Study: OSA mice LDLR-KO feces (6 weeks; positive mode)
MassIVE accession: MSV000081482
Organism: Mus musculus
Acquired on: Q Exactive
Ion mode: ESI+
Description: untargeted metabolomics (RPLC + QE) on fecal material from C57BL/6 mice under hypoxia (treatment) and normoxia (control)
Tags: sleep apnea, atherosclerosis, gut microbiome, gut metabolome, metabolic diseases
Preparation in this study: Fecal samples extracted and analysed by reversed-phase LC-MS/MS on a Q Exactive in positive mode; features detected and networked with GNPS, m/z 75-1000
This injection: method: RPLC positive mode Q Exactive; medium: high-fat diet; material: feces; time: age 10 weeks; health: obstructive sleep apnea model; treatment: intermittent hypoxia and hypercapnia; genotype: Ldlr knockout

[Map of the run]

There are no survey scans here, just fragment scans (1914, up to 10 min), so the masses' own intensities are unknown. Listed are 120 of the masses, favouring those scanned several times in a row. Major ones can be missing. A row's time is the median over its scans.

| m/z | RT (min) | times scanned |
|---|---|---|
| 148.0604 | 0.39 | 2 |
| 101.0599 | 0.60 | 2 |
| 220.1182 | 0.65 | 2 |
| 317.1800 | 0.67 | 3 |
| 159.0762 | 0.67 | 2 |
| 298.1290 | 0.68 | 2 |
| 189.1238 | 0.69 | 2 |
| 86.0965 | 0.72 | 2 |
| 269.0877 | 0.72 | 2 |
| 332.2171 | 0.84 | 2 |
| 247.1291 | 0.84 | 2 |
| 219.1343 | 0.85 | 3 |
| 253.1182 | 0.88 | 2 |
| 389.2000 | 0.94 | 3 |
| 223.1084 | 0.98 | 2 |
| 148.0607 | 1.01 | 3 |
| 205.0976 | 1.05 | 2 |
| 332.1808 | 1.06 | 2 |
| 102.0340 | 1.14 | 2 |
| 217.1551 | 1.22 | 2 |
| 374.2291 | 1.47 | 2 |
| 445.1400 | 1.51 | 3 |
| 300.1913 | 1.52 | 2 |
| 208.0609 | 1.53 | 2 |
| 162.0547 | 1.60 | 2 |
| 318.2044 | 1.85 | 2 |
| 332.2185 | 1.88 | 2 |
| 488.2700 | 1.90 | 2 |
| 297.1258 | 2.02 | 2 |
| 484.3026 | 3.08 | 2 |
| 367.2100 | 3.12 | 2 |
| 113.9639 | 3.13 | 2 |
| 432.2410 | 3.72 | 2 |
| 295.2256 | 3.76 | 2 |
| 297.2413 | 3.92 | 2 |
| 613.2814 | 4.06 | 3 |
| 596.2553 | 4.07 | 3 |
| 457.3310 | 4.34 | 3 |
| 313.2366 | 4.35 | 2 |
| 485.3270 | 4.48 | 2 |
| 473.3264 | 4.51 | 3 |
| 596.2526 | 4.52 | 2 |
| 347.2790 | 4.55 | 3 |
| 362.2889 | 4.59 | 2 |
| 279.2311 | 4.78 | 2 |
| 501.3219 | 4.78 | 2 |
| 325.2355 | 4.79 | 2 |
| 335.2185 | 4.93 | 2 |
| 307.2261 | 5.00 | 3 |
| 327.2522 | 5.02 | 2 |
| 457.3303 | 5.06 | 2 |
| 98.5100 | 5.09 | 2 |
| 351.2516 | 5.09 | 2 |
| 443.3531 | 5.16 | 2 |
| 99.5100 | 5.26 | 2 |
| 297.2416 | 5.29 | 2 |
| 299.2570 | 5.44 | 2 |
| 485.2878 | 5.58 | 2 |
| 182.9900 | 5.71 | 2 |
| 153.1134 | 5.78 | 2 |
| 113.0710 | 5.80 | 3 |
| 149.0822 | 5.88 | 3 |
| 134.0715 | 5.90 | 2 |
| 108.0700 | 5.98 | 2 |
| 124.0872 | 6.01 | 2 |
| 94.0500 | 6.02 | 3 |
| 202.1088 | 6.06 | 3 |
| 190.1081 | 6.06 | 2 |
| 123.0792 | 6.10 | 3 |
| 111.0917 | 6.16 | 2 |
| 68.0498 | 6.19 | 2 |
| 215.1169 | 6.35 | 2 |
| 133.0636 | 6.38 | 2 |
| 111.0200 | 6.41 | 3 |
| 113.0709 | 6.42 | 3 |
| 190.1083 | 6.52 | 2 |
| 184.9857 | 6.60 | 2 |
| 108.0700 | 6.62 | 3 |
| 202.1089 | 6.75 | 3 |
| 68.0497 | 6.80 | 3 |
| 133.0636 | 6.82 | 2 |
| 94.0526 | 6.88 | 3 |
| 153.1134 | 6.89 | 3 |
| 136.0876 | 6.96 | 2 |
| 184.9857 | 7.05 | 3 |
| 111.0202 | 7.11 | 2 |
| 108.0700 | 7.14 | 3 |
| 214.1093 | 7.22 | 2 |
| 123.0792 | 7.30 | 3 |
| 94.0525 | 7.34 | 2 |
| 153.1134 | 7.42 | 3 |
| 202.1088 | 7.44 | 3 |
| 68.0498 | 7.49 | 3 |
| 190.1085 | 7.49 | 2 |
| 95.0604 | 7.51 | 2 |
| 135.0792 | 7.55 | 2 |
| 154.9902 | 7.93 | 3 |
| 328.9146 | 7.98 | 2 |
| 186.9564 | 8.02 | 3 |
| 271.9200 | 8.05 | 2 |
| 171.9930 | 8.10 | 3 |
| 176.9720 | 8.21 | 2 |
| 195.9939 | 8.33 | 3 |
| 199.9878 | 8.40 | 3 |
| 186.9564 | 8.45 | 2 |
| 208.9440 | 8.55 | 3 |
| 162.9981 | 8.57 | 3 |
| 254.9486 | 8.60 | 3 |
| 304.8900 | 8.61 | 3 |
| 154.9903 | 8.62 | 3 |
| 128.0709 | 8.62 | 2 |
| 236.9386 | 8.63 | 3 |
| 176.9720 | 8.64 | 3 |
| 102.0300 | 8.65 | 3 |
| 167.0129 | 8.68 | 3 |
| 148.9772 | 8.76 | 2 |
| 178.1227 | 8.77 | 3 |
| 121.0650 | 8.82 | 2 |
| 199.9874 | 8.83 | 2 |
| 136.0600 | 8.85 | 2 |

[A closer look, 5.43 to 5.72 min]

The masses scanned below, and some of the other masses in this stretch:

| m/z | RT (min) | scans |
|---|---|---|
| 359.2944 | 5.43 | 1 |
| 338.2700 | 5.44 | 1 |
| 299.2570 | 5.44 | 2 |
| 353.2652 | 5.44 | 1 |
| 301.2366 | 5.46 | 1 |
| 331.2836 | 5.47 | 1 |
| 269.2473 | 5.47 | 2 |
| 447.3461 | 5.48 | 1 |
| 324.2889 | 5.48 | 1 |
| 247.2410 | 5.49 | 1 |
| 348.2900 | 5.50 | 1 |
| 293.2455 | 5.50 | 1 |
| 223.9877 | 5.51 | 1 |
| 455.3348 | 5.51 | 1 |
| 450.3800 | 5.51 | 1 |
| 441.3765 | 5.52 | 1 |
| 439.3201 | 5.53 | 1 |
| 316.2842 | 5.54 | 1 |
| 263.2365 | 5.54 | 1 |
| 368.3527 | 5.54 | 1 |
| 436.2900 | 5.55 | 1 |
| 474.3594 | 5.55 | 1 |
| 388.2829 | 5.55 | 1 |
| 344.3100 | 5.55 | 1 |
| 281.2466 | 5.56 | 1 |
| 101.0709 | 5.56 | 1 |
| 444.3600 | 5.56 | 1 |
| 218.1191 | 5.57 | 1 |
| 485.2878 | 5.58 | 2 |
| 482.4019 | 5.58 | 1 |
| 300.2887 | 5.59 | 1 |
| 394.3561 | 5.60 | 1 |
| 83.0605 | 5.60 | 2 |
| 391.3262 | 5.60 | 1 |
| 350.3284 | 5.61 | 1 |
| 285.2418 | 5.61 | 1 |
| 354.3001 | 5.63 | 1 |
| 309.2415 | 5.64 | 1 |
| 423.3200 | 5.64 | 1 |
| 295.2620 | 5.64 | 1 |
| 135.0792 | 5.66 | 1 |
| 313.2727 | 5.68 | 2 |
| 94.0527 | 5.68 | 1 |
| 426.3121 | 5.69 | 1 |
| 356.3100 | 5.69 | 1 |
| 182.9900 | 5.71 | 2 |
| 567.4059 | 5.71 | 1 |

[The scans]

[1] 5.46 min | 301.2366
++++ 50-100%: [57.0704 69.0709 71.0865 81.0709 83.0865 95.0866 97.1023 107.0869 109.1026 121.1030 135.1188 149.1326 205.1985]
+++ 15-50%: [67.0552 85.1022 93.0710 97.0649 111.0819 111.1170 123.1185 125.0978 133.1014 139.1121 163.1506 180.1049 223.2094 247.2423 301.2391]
Likely formula C17H32O4 ([M+H]+, ion C17H33O4+). A better scan would help confirm this. (p = 0.86)

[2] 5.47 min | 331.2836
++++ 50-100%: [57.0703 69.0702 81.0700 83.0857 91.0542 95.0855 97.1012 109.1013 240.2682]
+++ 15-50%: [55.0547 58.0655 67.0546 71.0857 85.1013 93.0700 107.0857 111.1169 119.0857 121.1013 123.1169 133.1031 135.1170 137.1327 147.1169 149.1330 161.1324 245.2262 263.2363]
Fragment formulas: 95.0855 C7H11+, 91.0542 C7H7+, 69.0702 C5H9+. Likely formula C19H38O4 ([M+H]+, ion C19H39O4+). (p = 0.97). Likely class: Fatty Acyls.
Structure candidates for C19H38O4 [M+H]+, most likely first:
- methyl 9,18-dihydroxyoctadecanoate, COC(=O)CCCCCCCC(O)CCCCCCCCCO, p=0.18
- methyl 10,18-dihydroxyoctadecanoate, COC(=O)CCCCCCCCC(O)CCCCCCCCO, p=0.16
- methyl 9,10-dihydroxyoctadecanoate, CCCCCCCCC(O)C(O)CCCCCCCC(=O)OC, p=0.04
- other, p=0.62

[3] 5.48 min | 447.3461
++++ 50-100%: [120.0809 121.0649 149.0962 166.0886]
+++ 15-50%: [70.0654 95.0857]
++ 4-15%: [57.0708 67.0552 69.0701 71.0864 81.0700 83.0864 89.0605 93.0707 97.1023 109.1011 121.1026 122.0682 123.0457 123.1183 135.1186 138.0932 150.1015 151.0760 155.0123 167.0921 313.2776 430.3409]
Fragments with one fitting formula: 120.0809 C8H10N+, 95.0857 C7H11+, 81.0700 C6H9+, 70.0654 C4H8N+, 69.0701 C5H9+. Often a marker: 120.0809 (phenylalanine immonium), 70.0654 (proline immonium); isomers are possible.

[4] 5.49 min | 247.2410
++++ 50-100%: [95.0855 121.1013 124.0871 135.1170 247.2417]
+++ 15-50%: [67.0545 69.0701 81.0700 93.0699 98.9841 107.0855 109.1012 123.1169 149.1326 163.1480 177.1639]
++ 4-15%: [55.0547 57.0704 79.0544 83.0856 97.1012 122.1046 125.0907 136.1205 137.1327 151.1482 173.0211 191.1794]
Precursor loses C4H8 to 191.1794. Assigned ions: 135.1170 C10H15+, 95.0855 C7H11+. The ion is C18H31+. (p = 1.00)

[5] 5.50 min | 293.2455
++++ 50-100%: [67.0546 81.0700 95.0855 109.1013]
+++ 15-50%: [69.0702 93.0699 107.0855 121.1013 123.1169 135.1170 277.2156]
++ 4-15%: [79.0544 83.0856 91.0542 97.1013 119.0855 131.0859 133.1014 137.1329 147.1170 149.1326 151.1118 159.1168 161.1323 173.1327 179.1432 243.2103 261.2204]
A weak lead: FA 18:3 methyl ester, C19H32O2, [M+H]+. A better scan would help confirm this. (p = 0.60)

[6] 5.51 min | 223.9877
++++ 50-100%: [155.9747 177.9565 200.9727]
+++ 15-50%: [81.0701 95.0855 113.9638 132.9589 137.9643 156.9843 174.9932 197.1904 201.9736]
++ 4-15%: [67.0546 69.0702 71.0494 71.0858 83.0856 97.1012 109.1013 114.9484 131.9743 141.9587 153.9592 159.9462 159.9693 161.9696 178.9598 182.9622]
Reads as inorganic or metal-containing ion. (p = 0.80)

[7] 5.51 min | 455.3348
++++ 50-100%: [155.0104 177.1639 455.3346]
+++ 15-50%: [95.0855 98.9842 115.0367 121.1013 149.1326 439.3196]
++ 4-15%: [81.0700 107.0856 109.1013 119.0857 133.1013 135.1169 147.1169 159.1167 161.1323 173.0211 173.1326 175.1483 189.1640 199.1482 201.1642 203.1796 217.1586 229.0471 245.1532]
Fragments with one fitting formula: 161.1323 C12H17+, 149.1326 C11H17+, 109.1013 C8H13+, 107.0856 C8H11+, 95.0855 C7H11+.

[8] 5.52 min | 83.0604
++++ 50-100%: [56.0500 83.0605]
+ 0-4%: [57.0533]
Precursor loses HCN to 56.0500. Likely formula C4H6N2 ([M+H]+, ion C4H7N2+). (p = 0.83).
Structure candidates for C4H6N2 [M+H]+, most likely first:
- Fomepizole, Cc1cn[nH]c1, p=0.29
- 4-methylimidazole, Cc1cnc[nH]1, p=0.08
- 1-Methylimidazole, Cn1ccnc1, p=0.08
- 2-Methylimidazole, Cc1ncc[nH]1, p=0.04
- other, p=0.51

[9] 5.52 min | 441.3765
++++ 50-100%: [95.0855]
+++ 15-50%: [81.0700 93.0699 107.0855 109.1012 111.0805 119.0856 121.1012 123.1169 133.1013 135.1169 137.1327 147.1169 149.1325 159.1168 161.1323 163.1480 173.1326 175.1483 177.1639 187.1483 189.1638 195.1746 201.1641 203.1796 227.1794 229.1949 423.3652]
Precursor loses H2O to 423.3652. Ion formula probably C30H49O2+. A better scan would help confirm this. (p = 0.78)

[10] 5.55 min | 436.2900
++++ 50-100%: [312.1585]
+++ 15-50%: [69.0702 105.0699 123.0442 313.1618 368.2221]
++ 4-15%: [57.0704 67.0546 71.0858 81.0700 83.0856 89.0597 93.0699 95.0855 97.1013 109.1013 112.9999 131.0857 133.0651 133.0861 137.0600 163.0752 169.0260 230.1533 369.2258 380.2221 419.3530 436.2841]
Fragments with one fitting formula: 105.0699 C8H9+, 95.0855 C7H11+, 89.0597 C4H9O2+, 81.0700 C6H9+, 69.0702 C5H9+. Candidate ion formulas, none certain: C21H42NO8+ 0.09.

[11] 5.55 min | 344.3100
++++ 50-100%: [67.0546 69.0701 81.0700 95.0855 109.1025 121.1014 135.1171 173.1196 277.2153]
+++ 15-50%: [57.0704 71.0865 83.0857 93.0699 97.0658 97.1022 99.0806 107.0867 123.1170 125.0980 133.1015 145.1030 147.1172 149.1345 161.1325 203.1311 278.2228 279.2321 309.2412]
Fragments with one fitting formula: 109.1025 C8H13+, 95.0855 C7H11+, 81.0700 C6H9+, 69.0701 C5H9+, 67.0546 C5H7+.

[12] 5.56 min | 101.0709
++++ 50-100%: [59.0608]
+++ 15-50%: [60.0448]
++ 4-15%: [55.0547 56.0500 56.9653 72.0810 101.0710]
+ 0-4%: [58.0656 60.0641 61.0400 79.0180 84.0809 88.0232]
Precursor loses C2H2O to 59.0608. Fragment formulas: 60.0448 C2H6NO+, 59.0608 C2H7N2+, 56.0500 C3H6N+. Likely formula C4H8N2O ([M+H]+, ion C4H9N2O+). (p = 0.79).
Structure candidates for C4H8N2O [M+H]+, most likely first:
- N-(1-aminoethenyl)acetamide, C=C(N)NC(C)=O, p=0.19
- N-(methyliminomethyl)acetamide, CN=CNC(C)=O, p=0.07
- other, p=0.74

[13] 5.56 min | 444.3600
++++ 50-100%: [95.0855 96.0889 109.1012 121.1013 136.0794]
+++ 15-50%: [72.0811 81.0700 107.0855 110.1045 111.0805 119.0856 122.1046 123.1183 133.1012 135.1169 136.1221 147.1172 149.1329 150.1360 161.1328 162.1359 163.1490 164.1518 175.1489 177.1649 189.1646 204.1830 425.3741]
Fragments with one fitting formula: 149.1329 C11H17+, 109.1012 C8H13+, 107.0855 C8H11+, 95.0855 C7H11+, 81.0700 C6H9+.

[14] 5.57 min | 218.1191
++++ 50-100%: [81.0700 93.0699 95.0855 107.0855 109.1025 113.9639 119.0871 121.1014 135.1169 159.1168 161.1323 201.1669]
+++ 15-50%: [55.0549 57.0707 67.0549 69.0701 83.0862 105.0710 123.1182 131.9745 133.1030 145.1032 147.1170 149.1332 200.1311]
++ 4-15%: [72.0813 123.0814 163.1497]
Fragments with one fitting formula: 135.1169 C10H15+, 107.0855 C8H11+, 95.0855 C7H11+, 93.0699 C7H9+, 81.0700 C6H9+.

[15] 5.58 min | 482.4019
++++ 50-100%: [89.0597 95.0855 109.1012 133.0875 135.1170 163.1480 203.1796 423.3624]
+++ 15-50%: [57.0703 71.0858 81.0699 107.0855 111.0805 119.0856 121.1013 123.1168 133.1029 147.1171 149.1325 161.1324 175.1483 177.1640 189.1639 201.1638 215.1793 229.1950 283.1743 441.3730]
The ion is C25H56NO7+. (p = 0.91) Likely class: Organooxygen compounds. A better scan would help confirm this.

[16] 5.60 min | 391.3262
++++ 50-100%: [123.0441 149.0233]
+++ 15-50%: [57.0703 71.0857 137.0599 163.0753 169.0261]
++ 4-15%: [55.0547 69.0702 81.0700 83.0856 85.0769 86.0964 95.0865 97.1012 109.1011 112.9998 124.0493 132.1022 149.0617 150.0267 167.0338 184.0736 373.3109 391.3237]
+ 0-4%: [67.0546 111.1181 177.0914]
Fragments with one fitting formula: 86.0964 C5H12N+, 83.0856 C6H11+, 71.0857 C5H11+, 69.0702 C5H9+, 57.0703 C4H9+.

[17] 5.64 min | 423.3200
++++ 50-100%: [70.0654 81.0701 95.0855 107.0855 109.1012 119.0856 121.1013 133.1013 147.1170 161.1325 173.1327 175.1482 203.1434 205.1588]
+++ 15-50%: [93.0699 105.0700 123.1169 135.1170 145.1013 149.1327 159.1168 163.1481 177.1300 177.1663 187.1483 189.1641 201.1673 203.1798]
Fragments with one fitting formula: 161.1325 C12H17+, 133.1013 C10H13+, 109.1012 C8H13+, 107.0855 C8H11+, 95.0855 C7H11+. Candidate ion formulas, none certain: C24H43N2O4+ 0.35.

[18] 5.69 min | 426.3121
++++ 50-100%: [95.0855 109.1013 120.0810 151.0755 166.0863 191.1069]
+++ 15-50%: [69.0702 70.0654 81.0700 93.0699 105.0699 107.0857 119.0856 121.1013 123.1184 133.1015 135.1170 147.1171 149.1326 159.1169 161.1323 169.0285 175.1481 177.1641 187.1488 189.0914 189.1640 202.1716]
Fragments with one fitting formula: 135.1170 C10H15+, 120.0810 C8H10N+, 109.1013 C8H13+, 95.0855 C7H11+, 93.0699 C7H9+. Often a marker: 120.0810 (phenylalanine immonium); isomers are possible. Candidate ion formulas, none certain: C26H40N3O2+ 0.14; C24H45NO3P+ 0.09.

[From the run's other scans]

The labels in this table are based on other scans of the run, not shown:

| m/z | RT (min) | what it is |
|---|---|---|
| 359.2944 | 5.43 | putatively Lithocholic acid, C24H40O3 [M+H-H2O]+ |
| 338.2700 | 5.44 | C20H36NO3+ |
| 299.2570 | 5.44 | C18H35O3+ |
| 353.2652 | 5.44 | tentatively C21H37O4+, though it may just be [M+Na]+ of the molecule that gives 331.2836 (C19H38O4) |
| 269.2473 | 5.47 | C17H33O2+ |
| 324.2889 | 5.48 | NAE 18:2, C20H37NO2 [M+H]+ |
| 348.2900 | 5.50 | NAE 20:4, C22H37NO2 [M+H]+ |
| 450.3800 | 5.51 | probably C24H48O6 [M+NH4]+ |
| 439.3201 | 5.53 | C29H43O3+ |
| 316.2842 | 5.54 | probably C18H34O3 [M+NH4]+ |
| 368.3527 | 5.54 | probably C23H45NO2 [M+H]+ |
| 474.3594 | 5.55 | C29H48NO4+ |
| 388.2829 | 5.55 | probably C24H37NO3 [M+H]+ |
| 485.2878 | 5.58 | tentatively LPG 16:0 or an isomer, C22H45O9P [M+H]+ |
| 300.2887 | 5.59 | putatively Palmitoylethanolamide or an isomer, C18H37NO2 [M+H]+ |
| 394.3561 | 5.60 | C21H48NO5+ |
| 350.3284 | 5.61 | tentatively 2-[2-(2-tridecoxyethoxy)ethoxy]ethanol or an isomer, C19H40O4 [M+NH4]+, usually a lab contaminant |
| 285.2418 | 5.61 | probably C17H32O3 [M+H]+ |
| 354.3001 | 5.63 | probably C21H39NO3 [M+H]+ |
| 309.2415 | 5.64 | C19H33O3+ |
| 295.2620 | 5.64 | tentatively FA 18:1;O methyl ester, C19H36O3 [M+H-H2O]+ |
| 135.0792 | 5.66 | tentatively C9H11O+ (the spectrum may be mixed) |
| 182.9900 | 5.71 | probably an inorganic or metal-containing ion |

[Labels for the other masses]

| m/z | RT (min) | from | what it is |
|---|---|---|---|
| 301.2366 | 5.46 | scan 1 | probably C17H32O4 [M+H]+ |
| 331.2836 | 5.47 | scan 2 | probably C19H38O4 [M+H]+ |
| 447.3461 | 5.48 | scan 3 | not assigned |
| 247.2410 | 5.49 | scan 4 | C18H31+ |
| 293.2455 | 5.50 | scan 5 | tentatively FA 18:3 methyl ester, C19H32O2 [M+H]+ |
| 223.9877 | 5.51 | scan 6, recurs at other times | probably an inorganic or metal-containing ion (perhaps background, or a peak's tail) |
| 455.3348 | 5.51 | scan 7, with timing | probably [M+Na]+ of the molecule that gives 450.3800 (C24H48O6) |
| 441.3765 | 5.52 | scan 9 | tentatively C30H49O2+ |
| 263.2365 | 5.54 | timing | probably [M+H-2H2O]+ of the molecule that gives 316.2842 (C18H34O3) |
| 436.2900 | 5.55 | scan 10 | not assigned |
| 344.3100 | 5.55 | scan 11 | not assigned |
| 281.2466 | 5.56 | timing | probably [M+H-H2O]+ of the molecule that gives 316.2842 (C18H34O3) |
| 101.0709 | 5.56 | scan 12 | probably C4H8N2O [M+H]+ |
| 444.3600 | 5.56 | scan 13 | not assigned |
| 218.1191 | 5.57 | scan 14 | not assigned |
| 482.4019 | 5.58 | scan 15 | probably C25H56NO7+ |
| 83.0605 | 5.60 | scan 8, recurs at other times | probably C4H6N2 [M+H]+ (perhaps background, or a peak's tail) |
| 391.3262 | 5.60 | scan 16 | not assigned |
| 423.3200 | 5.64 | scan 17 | not assigned |
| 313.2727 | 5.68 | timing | probably [M+H]+ of the molecule that gives 295.2620 (tentatively FA 18:1;O methyl ester) |
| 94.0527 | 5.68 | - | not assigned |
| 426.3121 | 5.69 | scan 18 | not assigned |
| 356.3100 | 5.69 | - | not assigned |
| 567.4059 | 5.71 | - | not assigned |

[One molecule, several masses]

- At 5.51 min, 2 masses probably come from one molecule, C24H48O6: 450.3800 [M+NH4]+ and 455.3348 [M+Na]+.
- At 5.54 min, 3 masses probably come from one molecule, C18H34O3: 316.2842 [M+NH4]+, 281.2466 [M+H-H2O]+ and 263.2365 [M+H-2H2O]+.
- At 5.64 min, 2 masses probably come from one molecule, tentatively FA 18:1;O methyl ester (C19H36O3): 295.2620 [M+H-H2O]+ and 313.2727 [M+H]+.